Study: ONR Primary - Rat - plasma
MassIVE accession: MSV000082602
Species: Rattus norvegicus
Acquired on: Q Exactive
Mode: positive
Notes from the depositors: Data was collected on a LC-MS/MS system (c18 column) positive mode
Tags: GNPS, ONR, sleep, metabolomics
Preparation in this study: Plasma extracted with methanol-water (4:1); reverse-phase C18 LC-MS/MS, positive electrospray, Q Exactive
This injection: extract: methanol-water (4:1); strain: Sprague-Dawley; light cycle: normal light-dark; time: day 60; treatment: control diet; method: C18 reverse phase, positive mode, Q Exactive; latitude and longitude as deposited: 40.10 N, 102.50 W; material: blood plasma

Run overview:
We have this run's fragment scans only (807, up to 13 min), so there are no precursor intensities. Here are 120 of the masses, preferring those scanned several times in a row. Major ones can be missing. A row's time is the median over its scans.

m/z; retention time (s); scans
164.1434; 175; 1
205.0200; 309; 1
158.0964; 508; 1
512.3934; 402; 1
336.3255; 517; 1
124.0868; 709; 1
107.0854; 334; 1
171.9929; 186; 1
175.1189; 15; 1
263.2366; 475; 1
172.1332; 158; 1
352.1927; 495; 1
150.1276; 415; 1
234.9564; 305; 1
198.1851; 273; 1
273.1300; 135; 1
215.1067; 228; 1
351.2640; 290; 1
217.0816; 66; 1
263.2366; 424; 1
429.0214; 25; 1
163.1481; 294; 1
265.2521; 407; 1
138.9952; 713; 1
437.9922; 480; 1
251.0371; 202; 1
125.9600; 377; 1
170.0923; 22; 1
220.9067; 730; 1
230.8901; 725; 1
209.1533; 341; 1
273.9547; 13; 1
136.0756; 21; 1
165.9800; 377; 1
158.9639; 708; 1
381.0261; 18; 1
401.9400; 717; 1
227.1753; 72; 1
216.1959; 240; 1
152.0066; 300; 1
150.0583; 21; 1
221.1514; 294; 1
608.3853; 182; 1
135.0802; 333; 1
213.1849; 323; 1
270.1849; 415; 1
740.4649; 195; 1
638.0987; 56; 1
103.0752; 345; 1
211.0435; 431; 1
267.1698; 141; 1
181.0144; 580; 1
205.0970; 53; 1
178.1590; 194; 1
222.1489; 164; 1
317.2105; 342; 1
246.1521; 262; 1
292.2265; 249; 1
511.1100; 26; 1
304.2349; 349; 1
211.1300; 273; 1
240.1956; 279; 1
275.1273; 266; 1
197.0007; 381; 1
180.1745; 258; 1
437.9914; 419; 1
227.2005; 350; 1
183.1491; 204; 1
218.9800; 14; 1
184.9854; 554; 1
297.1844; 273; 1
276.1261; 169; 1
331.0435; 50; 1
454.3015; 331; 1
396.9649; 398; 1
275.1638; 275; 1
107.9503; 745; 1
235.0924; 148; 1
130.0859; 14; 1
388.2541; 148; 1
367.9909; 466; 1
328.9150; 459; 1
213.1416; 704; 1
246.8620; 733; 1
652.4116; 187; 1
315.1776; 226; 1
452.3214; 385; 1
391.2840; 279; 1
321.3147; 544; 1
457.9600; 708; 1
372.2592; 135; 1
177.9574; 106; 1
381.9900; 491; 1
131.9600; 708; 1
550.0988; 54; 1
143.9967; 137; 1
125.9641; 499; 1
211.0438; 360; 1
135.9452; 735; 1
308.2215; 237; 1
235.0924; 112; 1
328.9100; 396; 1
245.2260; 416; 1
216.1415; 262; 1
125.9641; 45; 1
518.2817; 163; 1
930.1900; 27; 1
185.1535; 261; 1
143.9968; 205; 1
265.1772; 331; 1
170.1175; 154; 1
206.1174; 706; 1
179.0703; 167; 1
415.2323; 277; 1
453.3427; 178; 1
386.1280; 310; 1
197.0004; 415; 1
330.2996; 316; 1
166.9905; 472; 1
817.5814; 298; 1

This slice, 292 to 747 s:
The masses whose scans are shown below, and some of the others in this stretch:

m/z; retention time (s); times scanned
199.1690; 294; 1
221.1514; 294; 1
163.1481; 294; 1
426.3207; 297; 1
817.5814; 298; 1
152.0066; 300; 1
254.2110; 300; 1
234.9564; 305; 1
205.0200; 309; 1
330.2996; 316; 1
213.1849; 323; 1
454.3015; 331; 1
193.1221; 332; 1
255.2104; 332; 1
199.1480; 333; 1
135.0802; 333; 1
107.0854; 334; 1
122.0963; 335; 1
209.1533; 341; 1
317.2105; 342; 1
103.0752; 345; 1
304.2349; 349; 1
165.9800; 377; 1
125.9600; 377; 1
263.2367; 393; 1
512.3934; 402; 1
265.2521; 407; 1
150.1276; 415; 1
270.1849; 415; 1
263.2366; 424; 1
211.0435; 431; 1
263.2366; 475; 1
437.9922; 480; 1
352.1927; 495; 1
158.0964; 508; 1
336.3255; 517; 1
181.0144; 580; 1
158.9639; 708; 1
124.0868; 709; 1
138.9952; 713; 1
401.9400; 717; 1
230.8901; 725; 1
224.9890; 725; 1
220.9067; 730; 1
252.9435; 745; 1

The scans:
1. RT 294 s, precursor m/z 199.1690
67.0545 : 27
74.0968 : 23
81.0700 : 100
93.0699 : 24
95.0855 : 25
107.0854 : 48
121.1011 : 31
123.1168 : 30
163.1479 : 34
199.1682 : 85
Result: Composition C12H23O2+; not identified further.
Peak assignments:
  199.1682: C12H23O2+ (precursor)
  163.1479: C12H19+ (loss of 2 H2O)
  123.1168: C9H15+ (loss of C3H8O2)
  121.1011: C9H13+
  107.0854: C8H11+
  95.0855: C7H11+
  93.0699: C7H9+
  81.0700: C6H9+
  67.0545: C5H7+

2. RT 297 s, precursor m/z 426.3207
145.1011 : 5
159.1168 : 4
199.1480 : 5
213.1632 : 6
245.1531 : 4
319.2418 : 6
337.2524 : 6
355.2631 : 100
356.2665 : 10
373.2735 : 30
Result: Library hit: cholic acid; C24H40O5; [M+NH4]+; CC(CCC(=O)O)C1CCC2C3C(O)CC4CC(O)CCC4(C)C3CC(O)C12C.
Peak assignments:
  373.2735: C24H37O3+ (loss of 2 H2O + NH3)
  355.2631: C24H35O2+
  337.2524: C24H33O+
  213.1632: C16H21+
  199.1480: C15H19+
  159.1168: C12H15+
  145.1011: C11H13+

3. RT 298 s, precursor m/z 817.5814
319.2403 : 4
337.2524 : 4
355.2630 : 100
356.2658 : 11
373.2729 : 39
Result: Comes out with scan 2, and the two masses fit one molecule, C24H40O5, as [M+NH4]+ there and [2M+H]+ here. That would make the ion C48H81O10+.
Peak assignments:
  373.2729: C24H37O3+
  355.2630: C24H35O2+
  337.2524: C24H33O+

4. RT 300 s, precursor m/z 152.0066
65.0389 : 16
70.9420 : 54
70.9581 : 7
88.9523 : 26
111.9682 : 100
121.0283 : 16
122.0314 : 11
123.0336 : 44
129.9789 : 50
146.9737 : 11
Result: Formula: undetermined. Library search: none.

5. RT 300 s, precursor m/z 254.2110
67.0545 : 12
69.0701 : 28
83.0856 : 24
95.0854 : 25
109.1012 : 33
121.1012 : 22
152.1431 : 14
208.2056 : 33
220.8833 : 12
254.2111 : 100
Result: Composition C15H28NO2+; not identified further. A better scan would help confirm this.
Peak assignments:
  254.2111: C15H28NO2+ (precursor)
  208.2056: C14H26N+ (loss of CH2O2)
  152.1431: C10H18N+
  121.1012: C9H13+
  109.1012: C8H13+
  95.0854: C7H11+
  83.0856: C6H11+
  69.0701: C5H9+
  67.0545: C5H7+

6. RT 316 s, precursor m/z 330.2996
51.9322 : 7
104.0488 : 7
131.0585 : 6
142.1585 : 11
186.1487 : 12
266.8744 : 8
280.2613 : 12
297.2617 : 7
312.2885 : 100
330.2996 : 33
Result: Best ion formula, uncertain: C19H40NO3+.
Possible structures for C19H39NO3 [M+H]+ (probability):
  Penaresidin A, CCC(C)C(O)CCCCCCCCCCC1NC(CO)C1O 16%
  Penaresidin B, CC(C)CC(O)CCCCCCCCCCC1NC(CO)C1O 8%
  something else 76%
Peak assignments:
  330.2996: C19H40NO3+ (precursor)
  312.2885: C19H38NO2+ (loss of H2O)
  186.1487: C10H20NO2+
  142.1585: C9H20N+

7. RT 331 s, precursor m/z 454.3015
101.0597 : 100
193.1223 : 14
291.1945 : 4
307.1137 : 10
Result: Formula candidates: C21H44NO9+, score 0.37. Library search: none.

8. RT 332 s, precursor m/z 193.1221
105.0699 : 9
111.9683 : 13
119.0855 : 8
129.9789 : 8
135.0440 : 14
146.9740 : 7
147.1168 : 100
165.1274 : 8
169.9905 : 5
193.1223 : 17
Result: Composition C12H17O2+; not identified further.
Peak assignments:
  193.1223: C12H17O2+ (precursor)
  165.1274: C11H17O+ (loss of CO)
  147.1168: C11H15+ (loss of CH2O2)
  135.0440: C8H7O2+ (loss of C4H10)
  119.0855: C9H11+ (loss of C3H6O2)
  105.0699: C8H9+ (loss of C4H8O2)

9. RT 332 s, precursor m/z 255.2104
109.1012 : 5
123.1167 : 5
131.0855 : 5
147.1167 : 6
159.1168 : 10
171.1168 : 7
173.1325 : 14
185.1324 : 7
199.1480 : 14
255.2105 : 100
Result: Composition C19H27+; not identified further.
Peak assignments:
  255.2105: C19H27+ (precursor)
  199.1480: C15H19+ (loss of C4H8)
  185.1324: C14H17+ (loss of C5H10)
  173.1325: C13H17+ (loss of C6H10)
  171.1168: C13H15+ (loss of C6H12)
  159.1168: C12H15+ (loss of C7H12)
  147.1167: C11H15+
  131.0855: C10H11+
  123.1167: C9H15+
  109.1012: C8H13+

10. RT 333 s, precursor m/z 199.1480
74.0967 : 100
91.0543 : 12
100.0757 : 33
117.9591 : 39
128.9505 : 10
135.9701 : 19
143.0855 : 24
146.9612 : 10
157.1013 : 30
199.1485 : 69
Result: Composition C15H19+; not identified further. Possibly formed in the source. Some main peaks are unassigned, so the spectrum may be mixed.

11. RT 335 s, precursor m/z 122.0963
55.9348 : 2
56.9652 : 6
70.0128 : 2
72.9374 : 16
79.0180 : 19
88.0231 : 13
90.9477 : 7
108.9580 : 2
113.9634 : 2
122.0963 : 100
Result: Best ion formula, uncertain: C8H12N+. Another ion of the same compound would help confirm this.

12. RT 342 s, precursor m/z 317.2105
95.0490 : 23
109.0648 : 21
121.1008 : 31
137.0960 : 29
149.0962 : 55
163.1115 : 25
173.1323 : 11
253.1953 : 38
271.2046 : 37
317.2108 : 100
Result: C20H29O3+; most likely C20H28O3 as [M+H]+. No structure assigned.
Possible structures for C20H28O3 [M+H]+ (probability):
  C=CC1(C)CC2CCC3C(C)(C(=O)O)CCCC3(C)C2=CC1=O 26%
  CC1=CC23CCC4C(C)(C(=O)O)CCCC4(C)C2CC1C(=O)C3 10%
  C=C1C(=O)C23CCC1CC2C1(C)CCCC(C)(C(=O)O)C1CC3 4%
  Spongia-13(16),14-dien-19-oic acid, CC1(C(=O)O)CCCC2(C)C1CCC1(C)c3cocc3CCC12 4%
  C=C1C(=O)C23CCC4C(C)(C(=O)O)CCCC4(C)C2CCC1C3 3%
  something else 53%
Peak assignments:
  317.2108: C20H29O3+ (precursor)
  253.1953: C19H25+ (loss of CH2O2 + H2O)
  173.1323: C13H17+
  163.1115: C11H15O+
  149.0962: C10H13O+
  137.0960: C9H13O+
  121.1008: C9H13+
  109.0648: C7H9O+
  95.0490: C6H7O+

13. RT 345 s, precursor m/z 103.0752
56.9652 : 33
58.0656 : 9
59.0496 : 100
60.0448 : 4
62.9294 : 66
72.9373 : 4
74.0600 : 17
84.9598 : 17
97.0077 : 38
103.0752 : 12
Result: Composition C5H11O2+; not identified further. Some main peaks are unassigned, so the spectrum may be mixed.

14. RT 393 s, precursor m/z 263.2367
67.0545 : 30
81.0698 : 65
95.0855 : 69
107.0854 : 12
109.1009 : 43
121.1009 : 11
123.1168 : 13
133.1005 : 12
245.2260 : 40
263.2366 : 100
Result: Composition C18H31O+; not identified further. Likely class: Fatty Acyls.
Peak assignments:
  263.2366: C18H31O+ (precursor)
  245.2260: C18H29+ (loss of H2O)
  133.1005: C10H13+
  123.1168: C9H15+
  121.1009: C9H13+
  109.1009: C8H13+
  107.0854: C8H11+
  95.0855: C7H11+
  81.0698: C6H9+
  67.0545: C5H7+

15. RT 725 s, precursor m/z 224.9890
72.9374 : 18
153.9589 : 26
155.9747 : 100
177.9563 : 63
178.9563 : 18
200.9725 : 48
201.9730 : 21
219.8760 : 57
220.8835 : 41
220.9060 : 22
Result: Reads as inorganic or metal-containing ion.

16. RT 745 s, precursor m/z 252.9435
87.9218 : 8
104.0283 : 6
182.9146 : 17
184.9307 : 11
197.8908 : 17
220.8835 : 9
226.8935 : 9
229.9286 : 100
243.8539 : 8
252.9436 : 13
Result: Reads as inorganic or metal-containing ion.

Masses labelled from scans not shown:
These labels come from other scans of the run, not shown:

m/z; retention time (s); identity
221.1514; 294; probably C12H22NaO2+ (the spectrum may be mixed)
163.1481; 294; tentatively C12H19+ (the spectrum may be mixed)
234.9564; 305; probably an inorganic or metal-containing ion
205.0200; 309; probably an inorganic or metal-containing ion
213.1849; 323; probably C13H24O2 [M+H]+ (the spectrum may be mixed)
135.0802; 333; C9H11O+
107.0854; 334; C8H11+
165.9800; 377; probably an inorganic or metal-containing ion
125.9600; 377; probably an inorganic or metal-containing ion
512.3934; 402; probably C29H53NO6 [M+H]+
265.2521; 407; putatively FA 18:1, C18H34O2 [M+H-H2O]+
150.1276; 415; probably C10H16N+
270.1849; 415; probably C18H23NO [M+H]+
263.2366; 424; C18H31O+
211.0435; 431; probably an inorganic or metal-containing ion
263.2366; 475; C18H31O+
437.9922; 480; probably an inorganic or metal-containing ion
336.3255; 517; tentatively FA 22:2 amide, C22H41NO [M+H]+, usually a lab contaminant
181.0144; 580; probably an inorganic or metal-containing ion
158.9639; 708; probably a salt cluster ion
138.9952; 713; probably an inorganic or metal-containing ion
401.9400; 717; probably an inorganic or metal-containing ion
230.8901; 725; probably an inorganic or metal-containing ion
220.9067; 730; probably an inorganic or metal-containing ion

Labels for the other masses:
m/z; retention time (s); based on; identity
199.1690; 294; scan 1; C12H23O2+
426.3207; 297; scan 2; putatively cholic acid, C24H40O5 [M+NH4]+
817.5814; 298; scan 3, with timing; probably [2M+H]+ of the molecule that gives 426.3207 (putatively cholic acid)
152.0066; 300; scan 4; no label
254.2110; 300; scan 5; probably C15H28NO2+
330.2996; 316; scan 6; tentatively C19H40NO3+
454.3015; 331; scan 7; no label
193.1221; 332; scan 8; C12H17O2+
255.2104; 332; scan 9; C19H27+
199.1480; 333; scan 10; probably C15H19+ (the spectrum may be mixed)
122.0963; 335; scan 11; tentatively C8H12N+
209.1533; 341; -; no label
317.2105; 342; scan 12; probably C20H28O3 [M+H]+
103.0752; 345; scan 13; probably C5H11O2+ (the spectrum may be mixed)
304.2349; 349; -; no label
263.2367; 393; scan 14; C18H31O+
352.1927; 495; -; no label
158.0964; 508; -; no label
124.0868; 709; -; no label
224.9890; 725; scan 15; probably an inorganic or metal-containing ion
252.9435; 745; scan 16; probably an inorganic or metal-containing ion

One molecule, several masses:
- At 297 s, 2 masses probably come from one molecule, putatively cholic acid (C24H40O5): 426.3207 [M+NH4]+ and 817.5814 [2M+H]+.